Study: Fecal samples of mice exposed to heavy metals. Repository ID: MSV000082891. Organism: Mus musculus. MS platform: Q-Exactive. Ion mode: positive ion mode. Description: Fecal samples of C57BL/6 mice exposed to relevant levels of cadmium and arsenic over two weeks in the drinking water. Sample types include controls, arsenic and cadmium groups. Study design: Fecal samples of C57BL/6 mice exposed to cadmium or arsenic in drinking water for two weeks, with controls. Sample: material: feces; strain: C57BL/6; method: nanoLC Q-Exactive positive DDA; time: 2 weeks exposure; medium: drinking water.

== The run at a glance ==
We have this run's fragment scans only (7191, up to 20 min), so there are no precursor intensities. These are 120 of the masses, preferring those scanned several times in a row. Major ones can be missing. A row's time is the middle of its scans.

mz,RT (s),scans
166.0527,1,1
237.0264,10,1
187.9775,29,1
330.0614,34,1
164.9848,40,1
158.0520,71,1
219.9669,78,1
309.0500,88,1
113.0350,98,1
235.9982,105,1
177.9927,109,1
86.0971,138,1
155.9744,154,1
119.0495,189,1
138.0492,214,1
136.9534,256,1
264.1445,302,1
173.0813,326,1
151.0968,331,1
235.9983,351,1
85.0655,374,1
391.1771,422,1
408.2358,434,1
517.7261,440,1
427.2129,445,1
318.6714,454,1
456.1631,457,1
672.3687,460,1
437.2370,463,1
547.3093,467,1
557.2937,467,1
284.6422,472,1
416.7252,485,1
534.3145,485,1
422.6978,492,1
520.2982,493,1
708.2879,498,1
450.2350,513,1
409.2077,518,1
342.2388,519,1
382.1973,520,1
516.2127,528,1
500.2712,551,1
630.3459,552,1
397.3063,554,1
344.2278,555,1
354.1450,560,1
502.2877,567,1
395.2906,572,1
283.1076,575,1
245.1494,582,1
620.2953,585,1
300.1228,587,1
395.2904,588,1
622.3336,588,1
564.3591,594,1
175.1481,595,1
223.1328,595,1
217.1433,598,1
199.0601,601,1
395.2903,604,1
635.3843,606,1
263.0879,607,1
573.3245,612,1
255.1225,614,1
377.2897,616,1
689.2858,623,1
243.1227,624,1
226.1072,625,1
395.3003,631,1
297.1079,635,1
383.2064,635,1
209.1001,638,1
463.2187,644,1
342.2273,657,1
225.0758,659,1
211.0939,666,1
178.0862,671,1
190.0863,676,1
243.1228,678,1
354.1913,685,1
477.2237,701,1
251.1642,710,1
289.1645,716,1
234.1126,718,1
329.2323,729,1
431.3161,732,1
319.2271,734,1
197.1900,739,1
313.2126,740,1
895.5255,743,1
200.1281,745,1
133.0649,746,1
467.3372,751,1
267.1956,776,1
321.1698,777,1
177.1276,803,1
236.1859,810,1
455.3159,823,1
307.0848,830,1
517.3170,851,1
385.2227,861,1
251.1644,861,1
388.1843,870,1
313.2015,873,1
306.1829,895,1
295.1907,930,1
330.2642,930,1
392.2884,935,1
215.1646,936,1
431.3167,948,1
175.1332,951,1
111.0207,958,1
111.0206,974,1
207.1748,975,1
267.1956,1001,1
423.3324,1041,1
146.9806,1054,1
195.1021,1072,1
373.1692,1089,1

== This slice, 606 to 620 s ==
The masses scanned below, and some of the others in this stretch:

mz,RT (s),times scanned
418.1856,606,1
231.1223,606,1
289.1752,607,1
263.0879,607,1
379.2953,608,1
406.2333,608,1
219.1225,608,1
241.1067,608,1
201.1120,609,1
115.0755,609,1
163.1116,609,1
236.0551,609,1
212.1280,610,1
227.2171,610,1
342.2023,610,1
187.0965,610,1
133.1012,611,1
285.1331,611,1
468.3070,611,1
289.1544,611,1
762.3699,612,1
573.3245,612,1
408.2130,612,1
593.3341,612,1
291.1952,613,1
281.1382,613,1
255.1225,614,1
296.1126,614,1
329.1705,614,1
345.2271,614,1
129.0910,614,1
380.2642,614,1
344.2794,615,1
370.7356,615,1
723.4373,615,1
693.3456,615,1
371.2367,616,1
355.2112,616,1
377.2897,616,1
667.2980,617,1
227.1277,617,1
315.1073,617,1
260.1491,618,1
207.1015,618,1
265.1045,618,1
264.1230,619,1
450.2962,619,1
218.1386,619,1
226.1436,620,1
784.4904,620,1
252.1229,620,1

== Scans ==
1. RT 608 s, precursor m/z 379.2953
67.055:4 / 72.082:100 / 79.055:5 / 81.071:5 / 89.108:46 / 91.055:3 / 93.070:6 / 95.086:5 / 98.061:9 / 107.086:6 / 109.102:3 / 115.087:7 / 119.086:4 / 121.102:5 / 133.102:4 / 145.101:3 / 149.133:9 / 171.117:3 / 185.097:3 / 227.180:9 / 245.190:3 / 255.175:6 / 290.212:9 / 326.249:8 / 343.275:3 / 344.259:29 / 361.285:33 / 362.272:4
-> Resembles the [M+H]+ spectrum of a known compound (CC(CCC(=O)NCCCCN)C1CCC2C3C(O)CC4CC(O)CCC4(C)C3CCC12C, m/z 463.3894); the precursor differs by -C6H12. (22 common, 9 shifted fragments) Ion C22H39N2O3+, neutral C22H38N2O3. Treat the relationship as a lead only.
Annotated peaks: 67.055 C5H7+ | 72.082 C4H10N+ | 81.071 C6H9+ | 89.108 C4H13N2+ | 91.055 C7H7+ | 93.070 C7H9+ | 95.086 C7H11+ | 98.061 C5H8NO+ | 107.086 C8H11+ | 109.102 C8H13+ | 119.086 C9H11+ | 121.102 C9H13+ | 133.102 C10H13+ | 145.101 C11H13+ | 149.133 C11H17+ | 326.249 C22H32NO+ loss of 2 H2O + NH3 | 343.275 C22H35N2O+ loss of 2 H2O | 344.259 C22H34NO2+ loss of H2O + NH3 | 361.285 C22H37N2O2+ loss of H2O | 362.272 C22H36NO3+ loss of NH3

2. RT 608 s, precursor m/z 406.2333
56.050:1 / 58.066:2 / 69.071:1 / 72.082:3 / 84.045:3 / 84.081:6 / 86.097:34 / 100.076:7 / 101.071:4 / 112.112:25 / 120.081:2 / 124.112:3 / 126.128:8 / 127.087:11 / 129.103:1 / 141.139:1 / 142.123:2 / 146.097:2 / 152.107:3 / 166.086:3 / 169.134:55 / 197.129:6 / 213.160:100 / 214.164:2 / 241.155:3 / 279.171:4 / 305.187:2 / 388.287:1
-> Likely formula C21H31N3O5 ([M+H]+, ion C21H32N3O5+).
Annotated peaks: 84.081 C5H10N+ | 86.097 C5H12N+ | 100.076 C5H10NO+ | 112.112 C7H14N+ | 126.128 C8H16N+ | 127.087 C6H11N2O+ | 169.134 C9H17N2O+ | 197.129 C10H17N2O2+ | 213.160 C11H21N2O2+ loss of C10H11NO3 | 279.171 C15H23N2O3+ loss of C6H9NO2

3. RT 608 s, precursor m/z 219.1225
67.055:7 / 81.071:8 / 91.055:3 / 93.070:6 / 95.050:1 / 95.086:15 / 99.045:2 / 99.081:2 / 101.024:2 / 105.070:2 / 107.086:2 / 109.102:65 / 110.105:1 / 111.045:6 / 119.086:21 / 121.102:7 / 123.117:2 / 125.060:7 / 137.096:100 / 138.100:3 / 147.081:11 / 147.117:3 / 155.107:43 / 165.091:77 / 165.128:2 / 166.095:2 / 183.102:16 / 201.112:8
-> Likely formula C10H18O5 ([M+H]+, ion C10H19O5+).
Annotated peaks: 67.055 C5H7+ loss of C5H12O5 | 81.071 C6H9+ loss of C4H10O5 | 93.070 C7H9+ | 95.086 C7H11+ loss of C3H8O5 | 109.102 C8H13+ loss of C2H6O5 | 111.045 C6H7O2+ | 119.086 C9H11+ | 121.102 C9H13+ | 125.060 C7H9O2+ | 137.096 C9H13O+ | 147.081 C10H11O+ | 155.107 C9H15O2+ loss of CH2O2 + H2O | 165.091 C10H13O2+ loss of 3 H2O | 183.102 C10H15O3+ loss of 2 H2O | 201.112 C10H17O4+ loss of H2O

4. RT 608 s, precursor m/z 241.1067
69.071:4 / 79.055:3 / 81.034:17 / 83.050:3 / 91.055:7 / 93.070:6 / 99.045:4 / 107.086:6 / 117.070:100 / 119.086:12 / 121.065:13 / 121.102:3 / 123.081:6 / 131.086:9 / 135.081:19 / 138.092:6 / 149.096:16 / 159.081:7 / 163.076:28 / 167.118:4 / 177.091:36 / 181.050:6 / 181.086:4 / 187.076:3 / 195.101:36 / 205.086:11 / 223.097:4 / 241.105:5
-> Likely formula C12H16O5 ([M+H]+, ion C12H17O5+).
Annotated peaks: 81.034 C5H5O+ loss of C7H12O4 | 91.055 C7H7+ loss of C5H10O5 | 93.070 C7H9+ loss of C5H8O5 | 107.086 C8H11+ loss of C4H6O5 | 117.070 C9H9+ loss of C3H8O5 | 119.086 C9H11+ loss of C3H6O5 | 121.065 C8H9O+ loss of C4H8O4 | 123.081 C8H11O+ loss of C4H6O4 | 131.086 C10H11+ loss of C2H6O5 | 135.081 C9H11O+ loss of C3H6O4 | 149.096 C10H13O+ loss of C2H4O4 | 159.081 C11H11O+ | 163.076 C10H11O2+ loss of C2H6O3 | 177.091 C11H13O2+ loss of CH2O2 + H2O | 181.050 C9H9O4+ loss of C3H8O | 205.086 C12H13O3+ loss of 2 H2O | 223.097 C12H15O4+ loss of H2O | 241.105 C12H17O5+ precursor

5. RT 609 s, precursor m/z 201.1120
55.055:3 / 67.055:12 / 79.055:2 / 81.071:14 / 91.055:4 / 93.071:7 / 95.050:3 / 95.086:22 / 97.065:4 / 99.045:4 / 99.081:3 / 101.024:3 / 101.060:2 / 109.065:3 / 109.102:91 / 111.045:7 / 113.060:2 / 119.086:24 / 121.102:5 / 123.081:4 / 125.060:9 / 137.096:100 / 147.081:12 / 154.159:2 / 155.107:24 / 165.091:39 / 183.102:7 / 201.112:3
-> Appears at about the same time as scan 3, and the two masses fit one molecule, C10H18O5, as [M+H]+ there and [M+H-H2O]+ here. So this ion is probably C10H17O4+.
Annotated peaks: 55.055 C4H7+ loss of C6H10O4 | 67.055 C5H7+ loss of C5H10O4 | 79.055 C6H7+ loss of C4H10O4 | 81.071 C6H9+ loss of C4H8O4 | 91.055 C7H7+ | 93.071 C7H9+ loss of C3H8O4 | 95.050 C6H7O+ loss of C4H10O3 | 95.086 C7H11+ loss of C3H6O4 | 97.065 C6H9O+ loss of C4H8O3 | 99.045 C5H7O2+ loss of C5H10O2 | 109.102 C8H13+ loss of C2H4O4 | 119.086 C9H11+ | 121.102 C9H13+ loss of CH4O4 | 123.081 C8H11O+ loss of C2H6O3 | 137.096 C9H13O+ loss of CH2O2 + H2O | 147.081 C10H11O+ loss of 3 H2O | 155.107 C9H15O2+ loss of CH2O2 | 165.091 C10H13O2+ loss of 2 H2O | 183.102 C10H15O3+ loss of H2O | 201.112 C10H17O4+ precursor

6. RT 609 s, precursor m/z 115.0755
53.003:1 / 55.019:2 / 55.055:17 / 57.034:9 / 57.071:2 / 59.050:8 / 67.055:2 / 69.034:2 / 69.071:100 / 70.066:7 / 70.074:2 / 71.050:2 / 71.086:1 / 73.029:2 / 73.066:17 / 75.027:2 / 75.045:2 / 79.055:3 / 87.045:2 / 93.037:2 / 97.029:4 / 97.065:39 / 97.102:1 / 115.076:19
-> Likely formula C6H10O2 ([M+H]+, ion C6H11O2+). Class: Lactones.
Annotated peaks: 55.055 C4H7+ loss of C2H4O2 | 57.034 C3H5O+ loss of C3H6O | 59.050 C3H7O+ loss of C3H4O | 69.071 C5H9+ loss of CH2O2 | 73.066 C4H9O+ loss of C2H2O | 97.065 C6H9O+ loss of H2O | 115.076 C6H11O2+ precursor

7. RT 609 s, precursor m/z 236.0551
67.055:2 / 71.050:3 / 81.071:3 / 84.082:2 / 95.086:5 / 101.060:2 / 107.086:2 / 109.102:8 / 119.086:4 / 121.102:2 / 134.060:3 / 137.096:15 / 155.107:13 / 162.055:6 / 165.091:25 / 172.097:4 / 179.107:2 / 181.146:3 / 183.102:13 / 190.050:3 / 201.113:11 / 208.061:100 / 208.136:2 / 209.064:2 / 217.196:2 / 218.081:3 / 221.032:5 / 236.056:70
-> Likely formula C11H9NO5 ([M+H]+, ion C11H10NO5+). This scan alone may not settle the call.
Annotated peaks: 162.055 C9H8NO2+ loss of C2H2O3 | 208.061 C10H10NO4+ loss of CO | 236.056 C11H10NO5+ precursor

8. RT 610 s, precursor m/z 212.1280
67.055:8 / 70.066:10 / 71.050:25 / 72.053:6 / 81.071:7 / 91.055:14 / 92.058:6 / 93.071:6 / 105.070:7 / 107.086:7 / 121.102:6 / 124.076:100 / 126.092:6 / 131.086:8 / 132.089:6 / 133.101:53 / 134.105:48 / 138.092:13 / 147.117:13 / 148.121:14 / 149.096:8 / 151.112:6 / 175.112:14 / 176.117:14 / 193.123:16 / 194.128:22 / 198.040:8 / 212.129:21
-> Tentative composition C11H18NO3+.
Annotated peaks: 67.055 C5H7+ loss of C6H11NO3 | 70.066 C4H8N+ loss of C7H10O3 | 71.050 C4H7O+ loss of C7H11NO2 | 81.071 C6H9+ loss of C5H9NO3 | 91.055 C7H7+ loss of C4H11NO3 | 93.071 C7H9+ loss of C4H9NO3 | 105.070 C8H9+ loss of C3H9NO3 | 107.086 C8H11+ loss of C3H7NO3 | 121.102 C9H13+ loss of C2H5NO3 | 124.076 C7H10NO+ loss of C4H8O2 | 126.092 C7H12NO+ loss of C4H6O2 | 131.086 C10H11+ | 133.101 C10H13+ loss of CH5NO3 | 138.092 C8H12NO+ loss of C3H6O2 | 149.096 C10H13O+ loss of CH5NO2 | 151.112 C10H15O+ loss of CH3NO2 | 212.129 C11H18NO3+ precursor

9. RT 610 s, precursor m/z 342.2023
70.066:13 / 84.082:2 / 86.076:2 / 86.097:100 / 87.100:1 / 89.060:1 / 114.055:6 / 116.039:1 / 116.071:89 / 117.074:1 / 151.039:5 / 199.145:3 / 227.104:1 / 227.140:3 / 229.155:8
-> Likely formula C16H27N3O5 ([M+H]+, ion C16H28N3O5+).
Annotated peaks: 70.066 C4H8N+ | 86.097 C5H12N+ | 114.055 C5H8NO2+ | 116.071 C5H10NO2+ | 151.039 C8H7O3+ loss of C8H21N3O2 | 229.155 C11H21N2O3+ loss of C5H7NO2

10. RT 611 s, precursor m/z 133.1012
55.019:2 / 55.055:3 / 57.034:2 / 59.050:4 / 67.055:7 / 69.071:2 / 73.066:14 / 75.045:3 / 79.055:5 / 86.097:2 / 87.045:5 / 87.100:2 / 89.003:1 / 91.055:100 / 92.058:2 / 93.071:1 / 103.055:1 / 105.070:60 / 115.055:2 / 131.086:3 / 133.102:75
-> Ion formula C10H13+; adduct and structure open.
Annotated peaks: 67.055 C5H7+ loss of C5H6 | 79.055 C6H7+ loss of C4H6 | 91.055 C7H7+ loss of C3H6 | 105.070 C8H9+ loss of C2H4 | 133.102 C10H13+ precursor

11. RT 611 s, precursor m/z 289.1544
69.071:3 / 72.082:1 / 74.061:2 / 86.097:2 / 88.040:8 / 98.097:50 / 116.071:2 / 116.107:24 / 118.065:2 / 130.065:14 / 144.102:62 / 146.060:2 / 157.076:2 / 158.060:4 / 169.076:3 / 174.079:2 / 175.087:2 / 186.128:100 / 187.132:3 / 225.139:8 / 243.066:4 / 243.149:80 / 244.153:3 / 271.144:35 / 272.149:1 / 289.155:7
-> Likely formula C16H20N2O3 ([M+H]+, ion C16H21N2O3+).
Structure candidates for C16H20N2O3 [M+H]+, most likely first: 0.15 CCC(C)C(NCC(=O)c1c[nH]c2ccccc12)C(=O)O (in silico) | 0.85 none of these
Annotated peaks: 88.040 C3H6NO2+ | 98.097 C6H12N+ loss of C10H9NO3 | 116.107 C6H14NO+ loss of C10H7NO2 | 130.065 C9H8N+ loss of C7H13NO3 | 144.102 C7H14NO2+ loss of C9H7NO | 158.060 C10H8NO+ loss of C6H13NO2 | 186.128 C13H16N+ loss of C3H5NO3 | 225.139 C15H17N2+ loss of CH2O2 + H2O | 243.149 C15H19N2O+ loss of CH2O2 | 271.144 C16H19N2O2+ loss of H2O | 289.155 C16H21N2O3+ precursor

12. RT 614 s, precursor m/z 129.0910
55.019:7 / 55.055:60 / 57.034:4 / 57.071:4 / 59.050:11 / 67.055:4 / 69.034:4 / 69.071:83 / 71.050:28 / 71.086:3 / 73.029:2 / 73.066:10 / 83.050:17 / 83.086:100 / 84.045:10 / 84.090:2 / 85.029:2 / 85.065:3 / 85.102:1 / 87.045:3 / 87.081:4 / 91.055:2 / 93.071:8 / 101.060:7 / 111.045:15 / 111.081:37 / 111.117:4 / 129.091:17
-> Likely formula C7H12O2 ([M+H]+, ion C7H13O2+).
Annotated peaks: 55.019 C3H3O+ loss of C4H10O | 55.055 C4H7+ loss of C3H6O2 | 57.071 C4H9+ loss of C3H4O2 | 59.050 C3H7O+ loss of C4H6O | 69.071 C5H9+ loss of C2H4O2 | 71.050 C4H7O+ loss of C3H6O | 73.066 C4H9O+ loss of C3H4O | 83.050 C5H7O+ loss of C2H6O | 83.086 C6H11+ loss of CH2O2 | 93.071 C7H9+ loss of 2 H2O | 101.060 C5H9O2+ loss of C2H4 | 111.081 C7H11O+ loss of H2O | 129.091 C7H13O2+ precursor

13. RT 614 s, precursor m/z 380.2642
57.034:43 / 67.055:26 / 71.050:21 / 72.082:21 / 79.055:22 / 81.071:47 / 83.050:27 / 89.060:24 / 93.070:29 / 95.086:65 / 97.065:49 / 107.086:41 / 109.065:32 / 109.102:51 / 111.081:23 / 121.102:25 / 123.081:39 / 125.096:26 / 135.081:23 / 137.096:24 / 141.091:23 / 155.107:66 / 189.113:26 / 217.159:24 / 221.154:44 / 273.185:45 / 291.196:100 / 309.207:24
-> Tentative composition C18H38NO7+.
Annotated peaks: 57.034 C3H5O+ | 67.055 C5H7+ | 71.050 C4H7O+ | 79.055 C6H7+ | 81.071 C6H9+ | 83.050 C5H7O+ | 89.060 C4H9O2+ | 93.070 C7H9+ | 95.086 C7H11+ | 97.065 C6H9O+ | 107.086 C8H11+ | 109.065 C7H9O+ | 109.102 C8H13+ | 111.081 C7H11O+ | 121.102 C9H13+ | 123.081 C8H11O+ | 125.096 C8H13O+ | 135.081 C9H11O+ | 137.096 C9H13O+ | 141.091 C8H13O2+ | 155.107 C9H15O2+ | 189.113 C9H17O4+ loss of C9H21NO3 | 217.159 C15H21O+ | 291.196 C18H27O3+ | 309.207 C18H29O4+

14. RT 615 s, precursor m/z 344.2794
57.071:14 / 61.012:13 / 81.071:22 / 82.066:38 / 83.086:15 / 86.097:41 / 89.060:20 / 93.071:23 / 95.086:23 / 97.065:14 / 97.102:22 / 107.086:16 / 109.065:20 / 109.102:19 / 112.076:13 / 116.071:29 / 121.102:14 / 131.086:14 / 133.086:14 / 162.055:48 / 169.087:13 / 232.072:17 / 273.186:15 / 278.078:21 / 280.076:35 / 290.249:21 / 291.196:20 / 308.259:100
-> Tentative composition C19H38NO4+.
Annotated peaks: 57.071 C4H9+ | 81.071 C6H9+ | 82.066 C5H8N+ | 83.086 C6H11+ | 86.097 C5H12N+ | 93.071 C7H9+ | 95.086 C7H11+ | 97.065 C6H9O+ | 97.102 C7H13+ | 107.086 C8H11+ | 109.065 C7H9O+ | 109.102 C8H13+ | 112.076 C6H10NO+ | 116.071 C5H10NO2+ | 121.102 C9H13+ | 131.086 C10H11+ | 169.087 C9H13O3+ | 290.249 C19H32NO+ loss of 3 H2O | 308.259 C19H34NO2+ loss of 2 H2O

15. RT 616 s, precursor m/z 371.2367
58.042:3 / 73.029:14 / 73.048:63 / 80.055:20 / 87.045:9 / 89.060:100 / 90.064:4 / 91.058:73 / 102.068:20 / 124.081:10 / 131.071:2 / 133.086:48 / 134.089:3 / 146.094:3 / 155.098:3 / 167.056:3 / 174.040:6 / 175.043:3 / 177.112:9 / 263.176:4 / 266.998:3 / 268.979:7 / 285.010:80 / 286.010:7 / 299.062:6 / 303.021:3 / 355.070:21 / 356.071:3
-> Small ions: 89.060 C4H9O2+, 87.045 C4H7O2+, 73.029 C3H5O2+. Often a marker: 89.060 (polyethylene glycol unit); isomers are possible.

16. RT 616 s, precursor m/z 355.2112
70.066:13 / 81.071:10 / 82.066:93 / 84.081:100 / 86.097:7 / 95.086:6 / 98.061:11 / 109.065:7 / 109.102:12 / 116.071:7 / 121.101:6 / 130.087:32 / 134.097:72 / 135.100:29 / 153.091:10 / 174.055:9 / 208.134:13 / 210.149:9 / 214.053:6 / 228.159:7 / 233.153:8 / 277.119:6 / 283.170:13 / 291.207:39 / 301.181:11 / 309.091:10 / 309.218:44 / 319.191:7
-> Neutral losses: 3 H2O to 301.181. Small ions: 134.097 C9H12N+, 121.101 C9H13+, 116.071 C5H10NO2+, 109.102 C8H13+, 109.065 C7H9O+, 98.061 C5H8NO+, 95.086 C7H11+, 86.097 C5H12N+, 84.081 C5H10N+, 82.066 C5H8N+, 81.071 C6H9+, 70.066 C4H8N+. Often a marker: 84.081 (lysine or pipecolate immonium); isomers are possible.

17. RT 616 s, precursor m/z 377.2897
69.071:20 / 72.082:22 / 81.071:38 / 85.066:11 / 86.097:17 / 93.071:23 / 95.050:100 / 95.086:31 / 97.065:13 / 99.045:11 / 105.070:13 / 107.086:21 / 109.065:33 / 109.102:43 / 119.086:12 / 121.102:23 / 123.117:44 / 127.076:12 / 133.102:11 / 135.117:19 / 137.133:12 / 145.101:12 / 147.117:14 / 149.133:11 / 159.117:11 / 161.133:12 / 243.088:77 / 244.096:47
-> Small ions: 161.133 C12H17+, 159.117 C12H15+, 149.133 C11H17+, 147.117 C11H15+, 145.101 C11H13+, 137.133 C10H17+, 135.117 C10H15+, 133.102 C10H13+, 123.117 C9H15+, 121.102 C9H13+, 119.086 C9H11+, 109.102 C8H13+, 109.065 C7H9O+, 107.086 C8H11+, 105.070 C8H9+, 99.045 C5H7O2+, 97.065 C6H9O+, 95.086 C7H11+, 95.050 C6H7O+, 93.071 C7H9+, 86.097 C5H12N+, 85.066 C5H9O+, 81.071 C6H9+, 72.082 C4H10N+, 69.071 C5H9+. Often a marker: 86.097 (leucine or isoleucine immonium); isomers are possible.

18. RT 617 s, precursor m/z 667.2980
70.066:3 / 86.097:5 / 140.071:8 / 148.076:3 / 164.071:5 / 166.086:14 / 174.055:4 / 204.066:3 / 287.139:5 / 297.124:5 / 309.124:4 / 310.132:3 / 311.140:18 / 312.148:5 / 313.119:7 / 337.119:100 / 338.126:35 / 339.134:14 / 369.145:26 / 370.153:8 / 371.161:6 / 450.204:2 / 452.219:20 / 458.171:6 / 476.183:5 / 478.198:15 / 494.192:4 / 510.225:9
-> Likely formula C34H42N4O10 ([M+H]+, ion C34H43N4O10+).
Annotated peaks: 86.097 C5H12N+ | 140.071 C7H10NO2+ | 164.071 C9H10NO2+ | 166.086 C9H12NO2+ | 287.139 C16H19N2O3+ | 297.124 C17H17N2O3+ | 311.140 C18H19N2O3+ | 313.119 C17H17N2O4+ | 337.119 C19H17N2O4+ | 338.126 C16H20NO7+ | 339.134 C19H19N2O4+ | 369.145 C20H21N2O5+ | 370.153 C17H24NO8+ | 371.161 C20H23N2O5+ | 452.219 C25H30N3O5+ | 458.171 C26H24N3O5+ | 476.183 C26H26N3O6+ loss of C8H17NO4 | 478.198 C26H28N3O6+ loss of C8H15NO4 | 510.225 C27H32N3O7+ loss of C7H11NO3

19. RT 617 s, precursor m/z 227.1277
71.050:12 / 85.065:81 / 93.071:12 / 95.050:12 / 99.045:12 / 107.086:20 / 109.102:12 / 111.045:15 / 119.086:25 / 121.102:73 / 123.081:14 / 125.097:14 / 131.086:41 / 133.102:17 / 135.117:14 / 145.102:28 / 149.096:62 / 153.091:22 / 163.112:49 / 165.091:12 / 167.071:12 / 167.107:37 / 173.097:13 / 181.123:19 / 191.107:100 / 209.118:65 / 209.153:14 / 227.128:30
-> Ion formula C12H19O4+; adduct and structure open. Class: Fatty Acyls.
Annotated peaks: 71.050 C4H7O+ loss of C8H12O3 | 85.065 C5H9O+ loss of C7H10O3 | 93.071 C7H9+ loss of C5H10O4 | 95.050 C6H7O+ loss of C6H12O3 | 99.045 C5H7O2+ loss of C7H12O2 | 107.086 C8H11+ loss of C4H8O4 | 109.102 C8H13+ loss of C4H6O4 | 111.045 C6H7O2+ loss of C6H12O2 | 119.086 C9H11+ loss of C3H8O4 | 121.102 C9H13+ loss of C3H6O4 | 123.081 C8H11O+ loss of C4H8O3 | 125.097 C8H13O+ loss of C4H6O3 | 131.086 C10H11+ | 133.102 C10H13+ loss of C2H6O4 | 135.117 C10H15+ loss of C2H4O4 | 145.102 C11H13+ | 149.096 C10H13O+ loss of C2H6O3 | 153.091 C9H13O2+ loss of C3H6O2 | 163.112 C11H15O+ loss of CH2O2 + H2O | 165.091 C10H13O2+ loss of C2H6O2 | 167.071 C9H11O3+ loss of C3H8O | 167.107 C10H15O2+ loss of C2H4O2 | 173.097 C12H13O+ loss of 3 H2O | 181.123 C11H17O2+ loss of CH2O2 | 191.107 C12H15O2+ loss of 2 H2O | 209.118 C12H17O3+ loss of H2O | 227.128 C12H19O4+ precursor

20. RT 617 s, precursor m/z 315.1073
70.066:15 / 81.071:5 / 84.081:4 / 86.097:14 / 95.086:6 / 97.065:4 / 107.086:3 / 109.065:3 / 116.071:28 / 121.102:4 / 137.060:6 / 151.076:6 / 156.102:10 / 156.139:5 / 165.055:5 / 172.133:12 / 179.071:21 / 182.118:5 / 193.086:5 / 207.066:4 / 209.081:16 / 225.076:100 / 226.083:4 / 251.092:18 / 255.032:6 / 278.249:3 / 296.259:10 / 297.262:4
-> Neutral losses: CH2O2 + H2O to 251.092. Small ions: 116.071 C5H10NO2+, 95.086 C7H11+, 86.097 C5H12N+, 70.066 C4H8N+.

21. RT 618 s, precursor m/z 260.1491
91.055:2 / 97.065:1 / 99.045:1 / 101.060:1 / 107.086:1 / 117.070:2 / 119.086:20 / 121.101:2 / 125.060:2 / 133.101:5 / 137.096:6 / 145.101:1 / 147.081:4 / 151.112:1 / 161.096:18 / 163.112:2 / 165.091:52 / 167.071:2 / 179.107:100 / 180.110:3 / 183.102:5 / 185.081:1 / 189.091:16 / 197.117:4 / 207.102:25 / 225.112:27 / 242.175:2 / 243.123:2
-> Ion formula C12H22NO5+; adduct and structure open.
Annotated peaks: 119.086 C9H11+ | 133.101 C10H13+ | 137.096 C9H13O+ loss of C3H9NO4 | 161.096 C11H13O+ | 165.091 C10H13O2+ | 179.107 C11H15O2+ | 183.102 C10H15O3+ loss of C2H7NO2 | 189.091 C12H13O2+ | 207.102 C12H15O3+ loss of 2 H2O + NH3 | 225.112 C12H17O4+ loss of H2O + NH3

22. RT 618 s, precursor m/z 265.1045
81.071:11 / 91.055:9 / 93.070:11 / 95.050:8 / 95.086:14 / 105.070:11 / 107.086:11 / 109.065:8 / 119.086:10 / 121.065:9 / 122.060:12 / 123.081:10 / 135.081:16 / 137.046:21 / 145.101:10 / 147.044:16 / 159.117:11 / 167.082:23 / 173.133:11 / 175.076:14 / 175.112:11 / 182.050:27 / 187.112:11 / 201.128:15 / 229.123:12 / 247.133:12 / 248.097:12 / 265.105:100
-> Tentative composition C12H18NaO5+. This ion alone may not settle the call.
Annotated peaks: 81.071 C6H9+ loss of C6H9NaO5 | 91.055 C7H7+ loss of C5H11NaO5 | 93.070 C7H9+ loss of C5H9NaO5 | 95.050 C6H7O+ loss of C6H11NaO4 | 95.086 C7H11+ loss of C5H7NaO5 | 105.070 C8H9+ loss of C4H9NaO5 | 107.086 C8H11+ loss of C4H7NaO5 | 109.065 C7H9O+ loss of C5H9NaO4 | 119.086 C9H11+ loss of C3H7NaO5 | 121.065 C8H9O+ loss of C4H9NaO4 | 123.081 C8H11O+ loss of C4H7NaO4 | 135.081 C9H11O+ loss of C3H7NaO4 | 137.046 C4H9O5+ loss of C8H9Na | 145.101 C11H13+ | 147.044 C9H7O2+ | 175.076 C11H11O2+ | 265.105 C12H18NaO5+ precursor

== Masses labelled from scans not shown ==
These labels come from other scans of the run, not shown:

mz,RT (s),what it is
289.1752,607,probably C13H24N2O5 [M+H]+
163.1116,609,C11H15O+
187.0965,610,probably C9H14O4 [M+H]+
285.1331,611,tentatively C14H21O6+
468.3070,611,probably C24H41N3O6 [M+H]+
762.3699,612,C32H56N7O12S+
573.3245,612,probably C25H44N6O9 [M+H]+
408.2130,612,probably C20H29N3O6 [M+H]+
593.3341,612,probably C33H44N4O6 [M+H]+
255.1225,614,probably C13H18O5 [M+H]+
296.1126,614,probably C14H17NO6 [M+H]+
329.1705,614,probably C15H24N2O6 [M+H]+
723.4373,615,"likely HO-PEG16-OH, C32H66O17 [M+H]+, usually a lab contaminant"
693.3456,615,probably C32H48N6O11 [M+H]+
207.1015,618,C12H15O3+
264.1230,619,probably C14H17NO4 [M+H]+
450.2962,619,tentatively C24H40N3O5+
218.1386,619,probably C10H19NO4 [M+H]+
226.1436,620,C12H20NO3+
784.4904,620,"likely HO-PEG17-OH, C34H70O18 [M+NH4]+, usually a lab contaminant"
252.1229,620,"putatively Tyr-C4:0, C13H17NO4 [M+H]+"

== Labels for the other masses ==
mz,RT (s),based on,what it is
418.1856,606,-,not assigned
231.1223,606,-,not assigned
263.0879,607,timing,probably [M+Na]+ of the molecule that gives 241.1067 (C12H16O5)
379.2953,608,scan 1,probably C22H38N2O3 [M+H]+
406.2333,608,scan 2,probably C21H31N3O5 [M+H]+
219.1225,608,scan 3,probably C10H18O5 [M+H]+
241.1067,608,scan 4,probably C12H16O5 [M+H]+
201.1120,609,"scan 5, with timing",probably [M+H-H2O]+ of the molecule that gives 219.1225 (C10H18O5)
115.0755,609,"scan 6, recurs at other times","probably C6H10O2 [M+H]+ (perhaps background, or a peak's tail)"
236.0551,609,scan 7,probably C11H9NO5 [M+H]+
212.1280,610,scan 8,tentatively C11H18NO3+
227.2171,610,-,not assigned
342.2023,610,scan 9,probably C16H27N3O5 [M+H]+
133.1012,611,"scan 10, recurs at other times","C10H13+ (perhaps background, or a peak's tail)"
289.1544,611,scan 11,probably C16H20N2O3 [M+H]+
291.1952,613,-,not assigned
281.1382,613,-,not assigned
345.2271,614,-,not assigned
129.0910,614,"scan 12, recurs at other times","probably C7H12O2 [M+H]+ (perhaps background, or a peak's tail)"
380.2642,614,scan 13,tentatively C18H38NO7+
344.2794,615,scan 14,tentatively C19H38NO4+
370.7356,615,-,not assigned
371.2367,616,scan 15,not assigned
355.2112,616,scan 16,not assigned
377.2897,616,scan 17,not assigned
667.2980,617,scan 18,probably C34H42N4O10 [M+H]+
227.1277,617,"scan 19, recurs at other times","C12H19O4+ (perhaps background, or a peak's tail)"
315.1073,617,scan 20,not assigned
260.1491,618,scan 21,C12H22NO5+
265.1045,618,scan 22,tentatively C12H18NaO5+

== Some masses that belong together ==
- At 608 s, 2 masses probably come from one molecule, C10H18O5: 219.1225 [M+H]+ and 201.1120 [M+H-H2O]+.
- At 608 s, 2 masses probably come from one molecule, C12H16O5: 241.1067 [M+H]+ and 263.0879 [M+Na]+.